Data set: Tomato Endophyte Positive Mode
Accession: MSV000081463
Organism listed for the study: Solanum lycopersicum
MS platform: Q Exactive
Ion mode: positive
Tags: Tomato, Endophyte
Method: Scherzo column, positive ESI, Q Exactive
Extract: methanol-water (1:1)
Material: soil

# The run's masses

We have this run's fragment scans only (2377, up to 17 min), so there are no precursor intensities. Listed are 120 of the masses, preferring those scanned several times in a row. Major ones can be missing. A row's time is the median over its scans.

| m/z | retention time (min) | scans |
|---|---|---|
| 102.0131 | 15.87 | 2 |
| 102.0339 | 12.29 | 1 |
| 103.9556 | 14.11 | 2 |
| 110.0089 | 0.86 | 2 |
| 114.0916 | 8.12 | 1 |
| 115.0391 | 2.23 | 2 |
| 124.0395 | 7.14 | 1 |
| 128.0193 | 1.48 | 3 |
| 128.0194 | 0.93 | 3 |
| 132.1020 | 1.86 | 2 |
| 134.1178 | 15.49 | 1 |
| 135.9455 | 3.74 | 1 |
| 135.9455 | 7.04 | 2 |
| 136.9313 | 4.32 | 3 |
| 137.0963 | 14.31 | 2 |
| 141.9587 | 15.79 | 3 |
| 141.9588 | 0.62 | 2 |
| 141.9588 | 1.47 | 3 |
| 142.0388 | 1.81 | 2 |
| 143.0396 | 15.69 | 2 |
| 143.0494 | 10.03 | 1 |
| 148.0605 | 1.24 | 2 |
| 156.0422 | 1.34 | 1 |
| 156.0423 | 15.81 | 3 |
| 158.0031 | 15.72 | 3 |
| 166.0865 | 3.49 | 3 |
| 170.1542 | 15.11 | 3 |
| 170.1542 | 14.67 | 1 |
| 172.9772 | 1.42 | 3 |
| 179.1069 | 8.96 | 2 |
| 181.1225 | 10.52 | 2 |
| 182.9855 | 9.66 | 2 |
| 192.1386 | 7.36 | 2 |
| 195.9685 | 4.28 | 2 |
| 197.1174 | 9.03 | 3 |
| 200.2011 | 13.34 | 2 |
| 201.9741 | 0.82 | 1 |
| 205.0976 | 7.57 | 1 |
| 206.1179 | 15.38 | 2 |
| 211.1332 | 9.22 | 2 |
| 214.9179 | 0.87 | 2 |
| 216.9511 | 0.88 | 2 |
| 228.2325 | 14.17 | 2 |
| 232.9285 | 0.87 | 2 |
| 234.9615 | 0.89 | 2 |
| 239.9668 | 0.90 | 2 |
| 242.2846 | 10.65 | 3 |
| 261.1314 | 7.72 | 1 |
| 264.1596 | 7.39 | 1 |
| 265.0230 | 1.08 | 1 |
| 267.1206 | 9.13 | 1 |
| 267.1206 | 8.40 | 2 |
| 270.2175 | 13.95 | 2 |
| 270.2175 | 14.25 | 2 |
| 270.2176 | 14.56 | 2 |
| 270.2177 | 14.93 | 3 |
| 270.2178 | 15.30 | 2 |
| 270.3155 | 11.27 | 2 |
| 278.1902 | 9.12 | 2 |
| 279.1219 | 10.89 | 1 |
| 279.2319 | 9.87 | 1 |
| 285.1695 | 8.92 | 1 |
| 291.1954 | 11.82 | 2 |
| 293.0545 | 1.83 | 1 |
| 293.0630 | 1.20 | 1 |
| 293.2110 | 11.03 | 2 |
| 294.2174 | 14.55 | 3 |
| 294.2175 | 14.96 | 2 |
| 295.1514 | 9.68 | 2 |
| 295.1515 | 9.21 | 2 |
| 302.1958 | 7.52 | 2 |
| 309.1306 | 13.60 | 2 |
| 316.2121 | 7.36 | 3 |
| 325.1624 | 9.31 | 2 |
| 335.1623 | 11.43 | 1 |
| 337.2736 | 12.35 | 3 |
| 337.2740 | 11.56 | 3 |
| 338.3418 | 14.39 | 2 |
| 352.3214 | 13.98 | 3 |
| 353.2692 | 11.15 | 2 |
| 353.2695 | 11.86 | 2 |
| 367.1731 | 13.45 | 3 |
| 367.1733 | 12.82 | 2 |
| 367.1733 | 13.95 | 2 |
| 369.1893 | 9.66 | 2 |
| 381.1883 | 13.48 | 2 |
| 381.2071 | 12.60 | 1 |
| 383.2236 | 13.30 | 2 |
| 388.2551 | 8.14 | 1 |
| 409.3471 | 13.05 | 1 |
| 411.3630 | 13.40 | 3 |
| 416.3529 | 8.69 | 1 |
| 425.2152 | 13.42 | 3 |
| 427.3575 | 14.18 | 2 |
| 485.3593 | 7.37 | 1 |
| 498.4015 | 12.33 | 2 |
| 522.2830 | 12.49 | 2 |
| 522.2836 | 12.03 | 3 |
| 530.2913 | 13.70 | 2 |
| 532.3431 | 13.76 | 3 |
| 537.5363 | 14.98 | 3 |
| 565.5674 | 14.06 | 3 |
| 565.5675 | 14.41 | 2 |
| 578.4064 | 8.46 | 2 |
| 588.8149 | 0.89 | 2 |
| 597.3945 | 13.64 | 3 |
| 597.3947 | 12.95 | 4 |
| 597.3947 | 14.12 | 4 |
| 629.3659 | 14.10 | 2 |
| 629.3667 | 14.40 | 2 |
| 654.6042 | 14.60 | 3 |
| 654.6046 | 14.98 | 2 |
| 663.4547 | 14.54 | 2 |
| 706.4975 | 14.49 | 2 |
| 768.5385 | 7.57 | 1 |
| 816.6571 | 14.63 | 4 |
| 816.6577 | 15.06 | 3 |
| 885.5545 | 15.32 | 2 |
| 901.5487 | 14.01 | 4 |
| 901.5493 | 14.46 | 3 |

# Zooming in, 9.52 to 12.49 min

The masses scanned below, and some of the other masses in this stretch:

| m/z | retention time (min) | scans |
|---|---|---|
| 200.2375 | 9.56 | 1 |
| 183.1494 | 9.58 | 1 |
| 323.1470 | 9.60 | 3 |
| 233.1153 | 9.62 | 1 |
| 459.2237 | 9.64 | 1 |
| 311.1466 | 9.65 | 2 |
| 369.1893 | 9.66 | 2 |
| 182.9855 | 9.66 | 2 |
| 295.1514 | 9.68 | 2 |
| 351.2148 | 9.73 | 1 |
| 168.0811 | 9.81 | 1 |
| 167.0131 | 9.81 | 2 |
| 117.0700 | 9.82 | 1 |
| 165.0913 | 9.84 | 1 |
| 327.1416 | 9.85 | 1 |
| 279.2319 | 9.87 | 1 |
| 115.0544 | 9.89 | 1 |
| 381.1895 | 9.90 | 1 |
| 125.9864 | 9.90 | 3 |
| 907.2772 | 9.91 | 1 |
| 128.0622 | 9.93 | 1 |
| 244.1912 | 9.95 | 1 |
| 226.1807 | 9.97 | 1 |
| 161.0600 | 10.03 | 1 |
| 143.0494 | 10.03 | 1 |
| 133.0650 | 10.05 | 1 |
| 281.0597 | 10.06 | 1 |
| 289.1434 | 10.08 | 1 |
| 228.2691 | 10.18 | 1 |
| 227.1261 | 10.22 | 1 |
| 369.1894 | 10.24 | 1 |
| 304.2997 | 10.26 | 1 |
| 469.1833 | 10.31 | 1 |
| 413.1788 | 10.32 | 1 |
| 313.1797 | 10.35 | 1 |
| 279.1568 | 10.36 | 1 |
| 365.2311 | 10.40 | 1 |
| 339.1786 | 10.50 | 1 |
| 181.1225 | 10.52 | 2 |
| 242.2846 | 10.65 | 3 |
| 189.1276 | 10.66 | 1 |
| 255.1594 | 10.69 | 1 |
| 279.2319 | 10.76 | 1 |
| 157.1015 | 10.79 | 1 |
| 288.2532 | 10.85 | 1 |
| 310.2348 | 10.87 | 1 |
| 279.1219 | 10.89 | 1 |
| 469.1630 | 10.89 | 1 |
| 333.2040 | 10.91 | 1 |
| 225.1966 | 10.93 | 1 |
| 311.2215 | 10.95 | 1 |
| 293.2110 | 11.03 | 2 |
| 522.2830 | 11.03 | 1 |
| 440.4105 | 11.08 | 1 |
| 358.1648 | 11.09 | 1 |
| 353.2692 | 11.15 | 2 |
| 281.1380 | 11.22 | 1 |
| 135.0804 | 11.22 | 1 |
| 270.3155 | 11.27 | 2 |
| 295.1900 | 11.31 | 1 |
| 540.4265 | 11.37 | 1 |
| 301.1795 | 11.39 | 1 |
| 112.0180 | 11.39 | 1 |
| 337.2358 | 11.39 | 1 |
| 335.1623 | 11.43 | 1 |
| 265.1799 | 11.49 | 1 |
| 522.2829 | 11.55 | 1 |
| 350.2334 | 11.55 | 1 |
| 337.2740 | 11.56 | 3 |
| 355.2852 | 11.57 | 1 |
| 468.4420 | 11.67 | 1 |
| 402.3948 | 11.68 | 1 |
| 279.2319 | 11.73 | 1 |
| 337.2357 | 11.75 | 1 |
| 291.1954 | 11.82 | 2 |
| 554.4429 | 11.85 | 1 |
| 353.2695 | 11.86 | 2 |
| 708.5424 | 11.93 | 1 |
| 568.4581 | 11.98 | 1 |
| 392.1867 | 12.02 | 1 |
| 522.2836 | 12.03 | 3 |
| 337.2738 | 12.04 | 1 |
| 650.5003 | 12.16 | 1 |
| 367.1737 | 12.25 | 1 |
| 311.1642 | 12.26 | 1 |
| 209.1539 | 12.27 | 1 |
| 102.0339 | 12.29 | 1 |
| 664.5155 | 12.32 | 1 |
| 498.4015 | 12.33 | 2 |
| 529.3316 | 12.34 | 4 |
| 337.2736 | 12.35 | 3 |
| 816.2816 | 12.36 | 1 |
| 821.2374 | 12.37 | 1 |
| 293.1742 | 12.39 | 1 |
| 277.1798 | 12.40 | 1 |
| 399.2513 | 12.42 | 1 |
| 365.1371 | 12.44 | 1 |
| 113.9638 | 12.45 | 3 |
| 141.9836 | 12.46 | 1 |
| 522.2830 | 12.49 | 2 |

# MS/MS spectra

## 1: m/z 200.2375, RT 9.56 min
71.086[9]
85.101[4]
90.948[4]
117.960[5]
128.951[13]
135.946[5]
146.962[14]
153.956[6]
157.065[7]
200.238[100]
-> The ion is C13H30N+.

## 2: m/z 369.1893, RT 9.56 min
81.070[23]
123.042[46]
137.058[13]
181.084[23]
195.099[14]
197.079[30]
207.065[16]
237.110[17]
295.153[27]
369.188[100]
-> Low-mass fragments fit 81.070 C6H9+. Formula: undetermined. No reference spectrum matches.

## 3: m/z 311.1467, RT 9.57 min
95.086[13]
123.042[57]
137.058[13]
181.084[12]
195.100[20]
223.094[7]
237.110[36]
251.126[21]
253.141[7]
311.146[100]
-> Likely formula C14H24O6 ([M+Na]+, ion C14H24NaO6+). Estimated probability 0.76.
Peaks: 311.146 C14H24NaO6+ precursor; 253.141 C12H22NaO4+ loss of C2H2O2; 251.126 C12H20NaO4+ loss of C2H4O2; 237.110 C11H18NaO4+ loss of C3H6O2; 223.094 C10H16NaO4+ loss of C4H8O2; 195.100 C9H16NaO3+; 181.084 C8H14NaO3+; 137.058 C6H10NaO2+; 123.042 C5H8NaO2+; 95.086 C7H11+

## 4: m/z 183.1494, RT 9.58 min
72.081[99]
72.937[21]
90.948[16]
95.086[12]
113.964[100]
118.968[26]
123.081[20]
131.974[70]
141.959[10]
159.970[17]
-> Likely formula C10H18N2O ([M+H]+, ion C10H19N2O+). Much of the strong signal is not assigned to this ion.

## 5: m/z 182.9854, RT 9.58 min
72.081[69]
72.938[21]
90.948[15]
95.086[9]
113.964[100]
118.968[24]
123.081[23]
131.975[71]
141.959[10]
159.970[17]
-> Reads as inorganic or metal-containing ion. Estimated probability 0.80.

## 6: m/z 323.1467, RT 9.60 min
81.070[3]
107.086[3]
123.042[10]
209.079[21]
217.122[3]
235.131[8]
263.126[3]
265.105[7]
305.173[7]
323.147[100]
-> Ion formula probably C15H24NaO6+. Estimated probability 0.81.
Peaks: 323.147 C15H24NaO6+ precursor; 265.105 C12H18NaO5+ loss of C3H6O; 263.126 C13H20NaO4+ loss of C2H4O2; 235.131 C12H20NaO3+ loss of C3H4O3; 217.122 C14H17O2+; 209.079 C9H14NaO4+; 123.042 C5H8NaO2+; 107.086 C8H11+; 81.070 C6H9+

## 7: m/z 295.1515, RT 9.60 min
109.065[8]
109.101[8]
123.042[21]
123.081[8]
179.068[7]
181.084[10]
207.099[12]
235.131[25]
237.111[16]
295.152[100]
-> Ion formula probably C14H24NaO5+. Estimated probability 0.73.
Peaks: 295.152 C14H24NaO5+ precursor; 237.111 C11H18NaO4+ loss of C3H6O; 235.131 C12H20NaO3+ loss of C2H4O2; 207.099 C10H16NaO3+ loss of C4H8O2; 181.084 C8H14NaO3+; 179.068 C8H12NaO3+; 123.081 C8H11O+; 123.042 C5H8NaO2+; 109.101 C8H13+; 109.065 C7H9O+

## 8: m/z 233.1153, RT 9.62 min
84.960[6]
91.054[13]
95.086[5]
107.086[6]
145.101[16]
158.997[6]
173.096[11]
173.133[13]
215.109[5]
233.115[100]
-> Ion formula probably C12H18NaO3+. Estimated probability 0.56.
Peaks: 233.115 C12H18NaO3+ precursor; 173.096 C12H13O+; 145.101 C11H13+; 107.086 C8H11+; 95.086 C7H11+; 91.054 C7H7+

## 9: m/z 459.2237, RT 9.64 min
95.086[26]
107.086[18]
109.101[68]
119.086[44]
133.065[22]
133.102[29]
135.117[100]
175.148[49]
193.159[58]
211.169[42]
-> Tentatively CC1=CC(=O)CC(C)(C)C1CCC(C)OC1OC(COC(=O)CC(=O)O)C(O)C(O)C1O or a related isomer (C22H34O10, [M+H]+). Estimated probability 0.52. Likely class: Fatty Acyls.
Candidates for C22H34O10 [M+H]+, with the chance of each: CC1=CC(=O)CC(C)(C)C1CCC(C)OC1OC(COC(=O)CC(=O)O)C(O)C(O)C1O 0.50; not listed 0.50
Peaks: 211.169 C13H23O2+; 193.159 C13H21O+; 175.148 C13H19+; 135.117 C10H15+; 133.102 C10H13+; 133.065 C9H9O+; 119.086 C9H11+; 109.101 C8H13+; 107.086 C8H11+; 95.086 C7H11+

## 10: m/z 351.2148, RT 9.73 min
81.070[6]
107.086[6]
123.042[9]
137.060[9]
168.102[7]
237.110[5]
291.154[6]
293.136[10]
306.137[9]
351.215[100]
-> Low-mass fragments fit 107.086 C8H11+, 81.070 C6H9+. Formula: undetermined. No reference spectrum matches.

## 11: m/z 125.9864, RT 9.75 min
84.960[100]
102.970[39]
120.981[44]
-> Probably not a sample metabolite as such: calcium adduct ion, CaC3H4NO2+. Estimated probability 0.65.

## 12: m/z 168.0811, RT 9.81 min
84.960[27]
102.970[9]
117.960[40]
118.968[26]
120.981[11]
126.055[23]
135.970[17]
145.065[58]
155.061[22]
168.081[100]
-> Formula: undetermined. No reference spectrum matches.

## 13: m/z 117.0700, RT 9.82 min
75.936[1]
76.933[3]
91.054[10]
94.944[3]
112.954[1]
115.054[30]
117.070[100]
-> The ion is C9H9+.

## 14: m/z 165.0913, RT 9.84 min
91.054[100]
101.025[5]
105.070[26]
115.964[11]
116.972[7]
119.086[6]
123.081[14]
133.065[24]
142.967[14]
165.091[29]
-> Likely formula C10H12O2 ([M+H]+, ion C10H13O2+). Estimated probability 0.73.
Candidates for C10H12O2 [M+H]+, with the chance of each: Methyl 3-phenylpropionate, COC(=O)CCc1ccccc1 0.27; not listed 0.73
Peaks: 165.091 C10H13O2+ precursor; 133.065 C9H9O+ loss of CH4O; 123.081 C8H11O+ loss of C2H2O; 119.086 C9H11+ loss of CH2O2; 105.070 C8H9+ loss of C2H4O2; 91.054 C7H7+ loss of C3H6O2

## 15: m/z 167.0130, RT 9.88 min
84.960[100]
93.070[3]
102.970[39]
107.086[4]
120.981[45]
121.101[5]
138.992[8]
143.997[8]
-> Reads as inorganic or metal-containing ion. Estimated probability 0.80.

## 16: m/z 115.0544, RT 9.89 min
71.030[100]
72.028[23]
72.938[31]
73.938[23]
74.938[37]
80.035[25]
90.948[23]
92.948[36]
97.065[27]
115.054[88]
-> Formula: undetermined. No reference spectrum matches.

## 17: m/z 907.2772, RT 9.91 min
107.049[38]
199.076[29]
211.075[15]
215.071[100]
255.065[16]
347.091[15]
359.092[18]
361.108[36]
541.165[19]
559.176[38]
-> Likely formula C56H42O12 ([M+H]+, ion C56H43O12+). Estimated probability 0.96. Likely class: 2-arylbenzofuran flavonoids.
Candidates for C56H42O12 [M+H]+, with the chance of each: Vitisin C, Oc1ccc(C2Oc3ccc(C=Cc4cc(O)cc5c4C(c4cc(O)cc(O)c4)C(c4ccc(O)cc4)O5)cc3C2c2cc(O)cc3c2C(c2cc(O)cc(O)c2)C(c2ccc(O)cc2)O3)cc1 0.08; Vitisin A, Oc1ccc(C2Oc3cc(O)cc(C=Cc4ccc(O)c(C5c6cc(O)cc7c6C(c6cc(O)cc(O)c6C5c5ccc(O)cc5)C(c5ccc(O)cc5)O7)c4)c3C2c2cc(O)cc(O)c2)cc1 0.04; Oc1ccc(C2=C(Cc3ccc(O)c(C4c5cc(O)cc6c5C(c5cc(O)cc(O)c5C4c4ccc(O)cc4)C(c4ccc(O)cc4)O6)c3)c3cc(O)cc(O)c3C2c2cc(O)cc(O)c2)cc1 0.03; not listed 0.85
Peaks: 559.176 C35H27O7+; 541.165 C35H25O6+; 361.108 C22H17O5+; 359.092 C22H15O5+; 347.091 C21H15O5+; 255.065 C15H11O4+; 215.071 C13H11O3+; 211.075 C14H11O2+; 199.076 C13H11O2+; 107.049 C7H7O+

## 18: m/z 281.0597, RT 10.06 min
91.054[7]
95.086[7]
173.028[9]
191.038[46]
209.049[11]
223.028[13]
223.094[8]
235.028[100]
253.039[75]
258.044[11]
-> Low-mass fragments fit 95.086 C7H11+, 91.054 C7H7+. Formula: undetermined. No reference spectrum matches.

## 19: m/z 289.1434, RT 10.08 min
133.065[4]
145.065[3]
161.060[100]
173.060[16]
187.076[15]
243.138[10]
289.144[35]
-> [M+H]+ of C17H20O4; best candidate, uncertain: CC1(C(=O)O)CCCC2(C)c3ccc(O)cc3C(=O)CC12. Estimated probability 0.65. Likely class: Prenol lipids.
Candidates for C17H20O4 [M+H]+, with the chance of each: CC1(C(=O)O)CCCC2(C)c3ccc(O)cc3C(=O)CC12 0.65; CC1(C(=O)O)CCCC2(C)c3cc(O)ccc3C(=O)CC12 (in silico) 0.03; not listed 0.32
Peaks: 289.144 C17H21O4+ precursor; 243.138 C16H19O2+ loss of CH2O2; 187.076 C12H11O2+; 173.060 C11H9O2+; 161.060 C10H9O2+

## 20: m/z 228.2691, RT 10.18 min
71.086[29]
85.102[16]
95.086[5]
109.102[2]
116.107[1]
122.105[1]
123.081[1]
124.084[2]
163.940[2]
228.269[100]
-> The ion is C15H34N+. Estimated probability 1.00.
Peaks: 228.269 C15H34N+ precursor; 85.102 C6H13+; 71.086 C5H11+

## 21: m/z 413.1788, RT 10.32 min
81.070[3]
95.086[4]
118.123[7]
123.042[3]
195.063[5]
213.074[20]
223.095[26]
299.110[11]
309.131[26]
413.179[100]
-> Low-mass fragments fit 118.123 C6H16NO+, 95.086 C7H11+, 81.070 C6H9+. Formula: undetermined. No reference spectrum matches.

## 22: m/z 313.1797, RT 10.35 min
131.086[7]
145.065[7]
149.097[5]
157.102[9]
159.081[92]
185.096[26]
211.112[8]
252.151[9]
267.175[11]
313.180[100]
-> The ion is C20H25O3+. Estimated probability 1.00. Likely class: Prenol lipids.
Peaks: 313.180 C20H25O3+ precursor; 267.175 C19H23O+ loss of CH2O2; 211.112 C15H15O+; 185.096 C13H13O+; 159.081 C11H11O+; 157.102 C12H13+; 149.097 C10H13O+; 145.065 C10H9O+; 131.086 C10H11+

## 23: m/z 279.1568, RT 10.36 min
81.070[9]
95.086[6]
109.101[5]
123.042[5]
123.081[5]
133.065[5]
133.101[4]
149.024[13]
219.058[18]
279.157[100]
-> The ion is C14H24NaO4+. This ion alone may not settle the call. Estimated probability 0.97.
Peaks: 279.157 C14H24NaO4+ precursor; 133.101 C10H13+; 133.065 C9H9O+; 123.081 C8H11O+; 123.042 C5H8NaO2+; 109.101 C8H13+; 95.086 C7H11+; 81.070 C6H9+

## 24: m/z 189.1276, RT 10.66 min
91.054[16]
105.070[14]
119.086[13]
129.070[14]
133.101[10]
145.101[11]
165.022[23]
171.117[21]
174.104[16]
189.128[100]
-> The ion is C13H17O+. Estimated probability 1.00.
Peaks: 189.128 C13H17O+ precursor; 174.104 C12H14O+•; 171.117 C13H15+ loss of H2O; 145.101 C11H13+ loss of C2H4O; 133.101 C10H13+ loss of C3H4O; 129.070 C10H9+ loss of C3H8O; 119.086 C9H11+ loss of C4H6O; 105.070 C8H9+ loss of C5H8O; 91.054 C7H7+ loss of C6H10O

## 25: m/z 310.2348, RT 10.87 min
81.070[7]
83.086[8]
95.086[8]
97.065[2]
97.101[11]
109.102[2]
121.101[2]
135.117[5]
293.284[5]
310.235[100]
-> Likely formula C16H33NO3 ([M+Na]+, ion C16H33NNaO3+). Estimated probability 0.92. Likely class: Fatty Acyls. This ion alone may not settle the call.
Peaks: 310.235 C16H33NNaO3+ precursor; 135.117 C10H15+; 121.101 C9H13+; 109.102 C8H13+; 97.101 C7H13+; 97.065 C6H9O+; 95.086 C7H11+; 83.086 C6H11+; 81.070 C6H9+

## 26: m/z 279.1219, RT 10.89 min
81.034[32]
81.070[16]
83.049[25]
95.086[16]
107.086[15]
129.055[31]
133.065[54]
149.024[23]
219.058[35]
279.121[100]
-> Ion formula probably C15H19O5+. Estimated probability 0.78.
Peaks: 279.121 C15H19O5+ precursor; 149.024 C8H5O3+; 133.065 C9H9O+; 129.055 C6H9O3+; 107.086 C8H11+; 95.086 C7H11+; 83.049 C5H7O+; 81.070 C6H9+; 81.034 C5H5O+

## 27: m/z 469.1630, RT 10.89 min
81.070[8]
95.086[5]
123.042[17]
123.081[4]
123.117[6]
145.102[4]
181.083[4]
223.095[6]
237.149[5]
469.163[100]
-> Low-mass fragments fit 145.102 C11H13+, 123.117 C9H15+, 123.081 C8H11O+, 95.086 C7H11+, 81.070 C6H9+. Tentative formulas, best first: C27H26NaO6+, score 0.31. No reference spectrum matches.

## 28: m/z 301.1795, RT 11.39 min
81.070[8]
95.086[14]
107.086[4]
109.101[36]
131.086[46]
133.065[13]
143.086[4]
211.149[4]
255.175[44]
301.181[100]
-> The ion is C19H25O3+. Estimated probability 1.00. Likely class: Prenol lipids.
Peaks: 301.181 C19H25O3+ precursor; 255.175 C18H23O+ loss of CH2O2; 211.149 C16H19+ loss of C3H6O3; 143.086 C11H11+; 133.065 C9H9O+; 131.086 C10H11+; 109.101 C8H13+; 107.086 C8H11+; 95.086 C7H11+; 81.070 C6H9+

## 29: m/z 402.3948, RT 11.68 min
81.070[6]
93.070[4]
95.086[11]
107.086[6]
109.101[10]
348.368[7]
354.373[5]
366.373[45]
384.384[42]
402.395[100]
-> Likely formula C24H51NO3 ([M+H]+, ion C24H52NO3+). Estimated probability 0.98.
Candidates for C24H51NO3 [M+H]+, with the chance of each: 3-(17-aminoheptadecyl)-3-(2-hydroxyethyl)pentane-1,5-diol, NCCCCCCCCCCCCCCCCCC(CCO)(CCO)CCO 0.10; CCCCCCCCCCCCCCCCCCCCNC(CO)(CO)CO (in silico) 0.04; not listed 0.86
Peaks: 402.395 C24H52NO3+ precursor; 384.384 C24H50NO2+ loss of H2O; 366.373 C24H48NO+ loss of 2 H2O; 354.373 C23H48NO+ loss of CH4O2; 109.101 C8H13+; 107.086 C8H11+; 95.086 C7H11+; 93.070 C7H9+; 81.070 C6H9+

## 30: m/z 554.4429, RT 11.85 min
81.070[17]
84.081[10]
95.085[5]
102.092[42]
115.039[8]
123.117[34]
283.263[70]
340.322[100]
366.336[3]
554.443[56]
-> The ion is C32H60NO6+. Estimated probability 0.96. Likely class: Fatty Acyls.
Peaks: 554.443 C32H60NO6+ precursor; 340.322 C21H42NO2+; 283.263 C18H35O2+; 123.117 C9H15+; 115.039 C5H7O3+; 102.092 C5H12NO+; 95.085 C7H11+; 84.081 C5H10N+; 81.070 C6H9+

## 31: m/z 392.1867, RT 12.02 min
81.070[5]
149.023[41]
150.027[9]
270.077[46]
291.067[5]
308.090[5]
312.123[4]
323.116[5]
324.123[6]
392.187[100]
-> Likely formula C24H25NO4 ([M+H]+, ion C24H26NO4+). This scan alone may not settle the call. Estimated probability 0.87.
Candidates for C24H25NO4 [M+H]+, with the chance of each: CC(C)=CCCC1(C)C=Cc2c(cc3c(c2O)c(=O)c2cccc(O)c2n3C)O1 0.09; C=C(C)C1CCC2(C)CC1c1c(cc3c(c1O)c(=O)c1cccc(O)c1n3C)O2 0.07; not listed 0.84
Peaks: 392.187 C24H26NO4+ precursor; 324.123 C19H18NO4+ loss of C5H8; 323.116 C19H17NO4+•; 312.123 C18H18NO4+ loss of C6H8; 270.077 C15H12NO4+; 149.023 C8H5O3+; 81.070 C6H9+

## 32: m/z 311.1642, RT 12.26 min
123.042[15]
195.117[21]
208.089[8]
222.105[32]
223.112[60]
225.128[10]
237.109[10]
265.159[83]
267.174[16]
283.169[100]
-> The ion is C20H23O3+. Estimated probability 0.97.
Peaks: 283.169 C19H23O2+ loss of CO; 267.174 C19H23O+ loss of CO2; 265.159 C19H21O+ loss of CH2O2; 225.128 C16H17O+ loss of C4H6O2; 223.112 C16H15O+ loss of C4H8O2; 222.105 C16H14O+•; 195.117 C15H15+

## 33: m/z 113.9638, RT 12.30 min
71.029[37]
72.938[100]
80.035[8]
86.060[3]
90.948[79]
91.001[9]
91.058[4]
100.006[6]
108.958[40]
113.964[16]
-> Probably not a sample metabolite as such: iron adduct ion, FeC2H4NO+. Estimated probability 0.97.

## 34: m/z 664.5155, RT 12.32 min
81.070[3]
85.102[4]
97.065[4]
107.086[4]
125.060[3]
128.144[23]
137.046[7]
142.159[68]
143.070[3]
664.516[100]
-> Tentative formulas, best first: C39H70NO7+, score 0.82. The first would be C39H69NO7 as [M+H]+. Assuming C39H70NO7+: fragment formulas: 143.070 C7H11O3+, 142.159 C9H20N+, 128.144 C8H18N+, 107.086 C8H11+, 97.065 C6H9O+, 85.102 C6H13+, 81.070 C6H9+. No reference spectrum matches.

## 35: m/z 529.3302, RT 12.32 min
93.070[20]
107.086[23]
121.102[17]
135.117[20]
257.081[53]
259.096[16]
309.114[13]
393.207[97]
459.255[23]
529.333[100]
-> Low-mass fragments fit 135.117 C10H15+, 121.102 C9H13+, 107.086 C8H11+, 93.070 C7H9+. Tentative formulas, best first: C35H45O4+, score 0.24. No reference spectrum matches.

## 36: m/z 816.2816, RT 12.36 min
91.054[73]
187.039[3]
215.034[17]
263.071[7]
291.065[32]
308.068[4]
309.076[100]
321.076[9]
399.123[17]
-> Ion formula probably C50H42NO10+. Estimated probability 0.67.
Candidates for C50H38O10 [M+NH4]+, with the chance of each: O=C(Cc1ccccc1)Oc1c(OC(=O)Cc2ccccc2)c(-c2ccc(O)cc2)c(OC(=O)Cc2ccccc2)c(OC(=O)Cc2ccccc2)c1-c1ccc(O)cc1 0.45; not listed 0.55
Peaks: 399.123 C25H19O5+; 321.076 C19H13O5+; 309.076 C18H13O5+; 291.065 C18H11O4+; 263.071 C17H11O3+; 215.034 C12H7O4+; 91.054 C7H7+

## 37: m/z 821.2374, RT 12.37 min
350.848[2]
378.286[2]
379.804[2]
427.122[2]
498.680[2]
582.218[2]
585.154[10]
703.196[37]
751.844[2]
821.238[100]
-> Likely formula C50H38O10 ([M+Na]+, ion C50H38NaO10+). Estimated probability 0.74.
Candidates for C50H38O10 [M+Na]+, with the chance of each: O=C(Cc1ccccc1)Oc1c(OC(=O)Cc2ccccc2)c(-c2ccc(O)cc2)c(OC(=O)Cc2ccccc2)c(OC(=O)Cc2ccccc2)c1-c1ccc(O)cc1 0.39; O=C(Cc1ccccc1)Oc1ccc(-c2c(O)c(OC(=O)Cc3ccccc3)c(-c3ccc(O)cc3)c(OC(=O)Cc3ccccc3)c2OC(=O)Cc2ccccc2)cc1 (in silico) 0.03; not listed 0.58

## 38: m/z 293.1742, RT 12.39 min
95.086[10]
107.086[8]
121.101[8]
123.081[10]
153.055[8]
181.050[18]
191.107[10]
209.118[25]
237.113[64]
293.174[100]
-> Likely formula C17H24O4 ([M+H]+, ion C17H25O4+). Estimated probability 0.77.
Peaks: 293.174 C17H25O4+ precursor; 237.113 C13H17O4+ loss of C4H8; 209.118 C12H17O3+ loss of C5H8O; 191.107 C12H15O2+; 181.050 C9H9O4+; 153.055 C8H9O3+; 123.081 C8H11O+; 121.101 C9H13+; 107.086 C8H11+; 95.086 C7H11+

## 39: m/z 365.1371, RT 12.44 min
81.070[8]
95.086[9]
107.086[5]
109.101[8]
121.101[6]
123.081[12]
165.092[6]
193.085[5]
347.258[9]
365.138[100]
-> Ion formula probably C20H22NaO5+. Estimated probability 0.53.
Peaks: 365.138 C20H22NaO5+ precursor; 193.085 C9H14NaO3+; 165.092 C10H13O2+; 123.081 C8H11O+; 121.101 C9H13+; 109.101 C8H13+; 107.086 C8H11+; 95.086 C7H11+; 81.070 C6H9+

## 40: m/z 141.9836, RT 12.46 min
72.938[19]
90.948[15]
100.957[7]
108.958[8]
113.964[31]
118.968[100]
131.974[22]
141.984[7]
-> Reads as inorganic or metal-containing ion. Estimated probability 0.80.

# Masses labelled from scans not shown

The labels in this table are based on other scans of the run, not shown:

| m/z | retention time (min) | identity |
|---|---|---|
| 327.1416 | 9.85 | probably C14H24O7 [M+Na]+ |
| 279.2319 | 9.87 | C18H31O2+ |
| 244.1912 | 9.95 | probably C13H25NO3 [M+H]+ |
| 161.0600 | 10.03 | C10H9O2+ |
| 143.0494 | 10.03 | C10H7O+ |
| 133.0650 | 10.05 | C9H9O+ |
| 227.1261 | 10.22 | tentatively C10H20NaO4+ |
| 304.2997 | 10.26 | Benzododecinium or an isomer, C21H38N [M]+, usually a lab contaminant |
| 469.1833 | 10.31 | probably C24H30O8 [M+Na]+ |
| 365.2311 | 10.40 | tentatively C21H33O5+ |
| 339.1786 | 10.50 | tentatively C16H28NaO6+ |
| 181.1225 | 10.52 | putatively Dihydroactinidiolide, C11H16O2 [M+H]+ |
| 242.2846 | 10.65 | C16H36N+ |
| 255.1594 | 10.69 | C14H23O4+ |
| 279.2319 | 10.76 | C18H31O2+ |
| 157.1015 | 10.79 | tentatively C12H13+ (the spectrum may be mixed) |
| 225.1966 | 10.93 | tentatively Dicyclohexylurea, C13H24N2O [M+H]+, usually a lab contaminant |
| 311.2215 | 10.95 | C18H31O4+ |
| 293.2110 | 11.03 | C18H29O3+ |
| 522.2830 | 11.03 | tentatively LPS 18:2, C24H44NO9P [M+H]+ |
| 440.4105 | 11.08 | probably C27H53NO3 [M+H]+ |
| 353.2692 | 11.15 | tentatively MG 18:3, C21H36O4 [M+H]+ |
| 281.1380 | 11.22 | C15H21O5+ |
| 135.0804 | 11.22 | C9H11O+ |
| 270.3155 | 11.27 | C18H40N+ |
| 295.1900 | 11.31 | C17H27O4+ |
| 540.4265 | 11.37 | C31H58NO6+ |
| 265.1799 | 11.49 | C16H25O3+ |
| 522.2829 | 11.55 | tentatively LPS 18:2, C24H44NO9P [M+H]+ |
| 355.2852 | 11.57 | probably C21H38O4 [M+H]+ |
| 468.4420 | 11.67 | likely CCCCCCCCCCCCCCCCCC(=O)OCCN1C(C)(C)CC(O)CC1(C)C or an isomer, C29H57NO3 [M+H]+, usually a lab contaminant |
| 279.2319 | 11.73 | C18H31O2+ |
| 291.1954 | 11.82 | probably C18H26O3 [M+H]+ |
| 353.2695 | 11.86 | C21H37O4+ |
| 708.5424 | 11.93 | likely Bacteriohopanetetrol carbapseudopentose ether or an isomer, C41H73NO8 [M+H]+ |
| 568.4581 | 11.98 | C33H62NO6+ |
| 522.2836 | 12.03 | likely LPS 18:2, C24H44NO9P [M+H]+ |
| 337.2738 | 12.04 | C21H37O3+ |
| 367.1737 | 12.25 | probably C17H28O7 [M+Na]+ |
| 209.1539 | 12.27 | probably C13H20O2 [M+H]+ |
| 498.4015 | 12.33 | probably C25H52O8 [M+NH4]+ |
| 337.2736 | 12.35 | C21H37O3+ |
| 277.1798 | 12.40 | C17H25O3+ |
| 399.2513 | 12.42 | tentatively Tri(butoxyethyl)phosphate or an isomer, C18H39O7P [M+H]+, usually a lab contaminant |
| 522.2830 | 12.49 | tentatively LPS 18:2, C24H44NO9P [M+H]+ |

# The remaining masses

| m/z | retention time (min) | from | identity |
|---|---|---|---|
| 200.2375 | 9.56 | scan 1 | probably C13H30N+ |
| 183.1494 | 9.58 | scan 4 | probably C10H18N2O [M+H]+ (the spectrum may be mixed) |
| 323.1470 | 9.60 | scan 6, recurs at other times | tentatively C15H24NaO6+ (perhaps background, or a peak's tail) |
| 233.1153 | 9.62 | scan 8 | tentatively C12H18NaO3+ |
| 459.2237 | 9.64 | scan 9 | tentatively CC1=CC(=O)CC(C)(C)C1CCC(C)OC1OC(COC(=O)CC(=O)O)C(O)C(O)C1O or an isomer, C22H34O10 [M+H]+ |
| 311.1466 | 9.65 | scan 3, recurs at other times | probably C14H24O6 [M+Na]+ (perhaps background, or a peak's tail) |
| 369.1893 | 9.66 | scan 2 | not assigned |
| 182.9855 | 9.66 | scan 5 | probably an inorganic or metal-containing ion |
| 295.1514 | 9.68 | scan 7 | tentatively C14H24NaO5+ |
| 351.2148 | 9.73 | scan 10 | not assigned |
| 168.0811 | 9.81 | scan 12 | not assigned |
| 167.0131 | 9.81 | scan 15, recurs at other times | probably an inorganic or metal-containing ion (perhaps background, or a peak's tail) |
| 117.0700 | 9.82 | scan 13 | probably C9H9+ |
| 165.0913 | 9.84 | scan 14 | probably C10H12O2 [M+H]+ |
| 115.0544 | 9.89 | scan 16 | not assigned |
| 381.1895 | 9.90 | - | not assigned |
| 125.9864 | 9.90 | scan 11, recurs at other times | probably a calcium adduct ion (perhaps background, or a peak's tail) |
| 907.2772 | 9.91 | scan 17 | probably C56H42O12 [M+H]+ |
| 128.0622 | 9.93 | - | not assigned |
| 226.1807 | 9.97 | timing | probably [M+H-H2O]+ of the molecule that gives 244.1912 (C13H25NO3) |
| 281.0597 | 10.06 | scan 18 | not assigned |
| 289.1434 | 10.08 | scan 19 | tentatively CC1(C(=O)O)CCCC2(C)c3ccc(O)cc3C(=O)CC12, C17H20O4 [M+H]+ |
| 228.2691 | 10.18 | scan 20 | C15H34N+ |
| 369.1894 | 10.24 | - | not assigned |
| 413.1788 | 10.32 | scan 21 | not assigned |
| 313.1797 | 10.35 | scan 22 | C20H25O3+ |
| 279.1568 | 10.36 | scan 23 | probably C14H24NaO4+ |
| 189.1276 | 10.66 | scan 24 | C13H17O+ |
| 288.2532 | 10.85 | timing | probably [M+H]+ of the molecule that gives 310.2348 (C16H33NO3) |
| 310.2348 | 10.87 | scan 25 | probably C16H33NO3 [M+Na]+ |
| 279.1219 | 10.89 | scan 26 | tentatively C15H19O5+ |
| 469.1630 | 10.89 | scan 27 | not assigned |
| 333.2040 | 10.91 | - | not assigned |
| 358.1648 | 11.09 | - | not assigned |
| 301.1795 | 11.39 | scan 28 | C19H25O3+ |
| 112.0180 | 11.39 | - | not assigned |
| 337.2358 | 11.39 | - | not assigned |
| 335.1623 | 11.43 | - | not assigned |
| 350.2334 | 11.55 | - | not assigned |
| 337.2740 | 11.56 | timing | probably [M+H-H2O]+ of the molecule that gives 355.2852 (C21H38O4) |
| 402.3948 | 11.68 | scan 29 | probably C24H51NO3 [M+H]+ |
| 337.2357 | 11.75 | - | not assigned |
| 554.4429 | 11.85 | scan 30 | C32H60NO6+ |
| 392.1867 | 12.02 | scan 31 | probably C24H25NO4 [M+H]+ |
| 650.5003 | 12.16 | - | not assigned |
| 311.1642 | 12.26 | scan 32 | C20H23O3+ |
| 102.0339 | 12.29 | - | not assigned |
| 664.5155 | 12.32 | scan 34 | not assigned |
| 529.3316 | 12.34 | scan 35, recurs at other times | not assigned (perhaps background, or a peak's tail) |
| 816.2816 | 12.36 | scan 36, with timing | probably [M+NH4]+ of the molecule that gives 821.2374 (C50H38O10) |
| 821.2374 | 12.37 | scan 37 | probably C50H38O10 [M+Na]+ |
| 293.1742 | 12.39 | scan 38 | probably C17H24O4 [M+H]+ |
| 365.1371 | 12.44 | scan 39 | tentatively C20H22NaO5+ |
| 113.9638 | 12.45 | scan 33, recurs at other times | probably an iron adduct ion (perhaps background, or a peak's tail) |
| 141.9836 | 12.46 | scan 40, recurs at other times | probably an inorganic or metal-containing ion (perhaps background, or a peak's tail) |

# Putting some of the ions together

- At 9.95 min, 2 masses probably come from one molecule, C13H25NO3: 244.1912 [M+H]+ and 226.1807 [M+H-H2O]+.
- At 10.87 min, 2 masses probably come from one molecule, C16H33NO3: 310.2348 [M+Na]+ and 288.2532 [M+H]+.
- At 11.57 min, 2 masses probably come from one molecule, C21H38O4: 355.2852 [M+H]+ and 337.2740 [M+H-H2O]+.
- At 12.37 min, 2 masses probably come from one molecule, C50H38O10: 821.2374 [M+Na]+ and 816.2816 [M+NH4]+.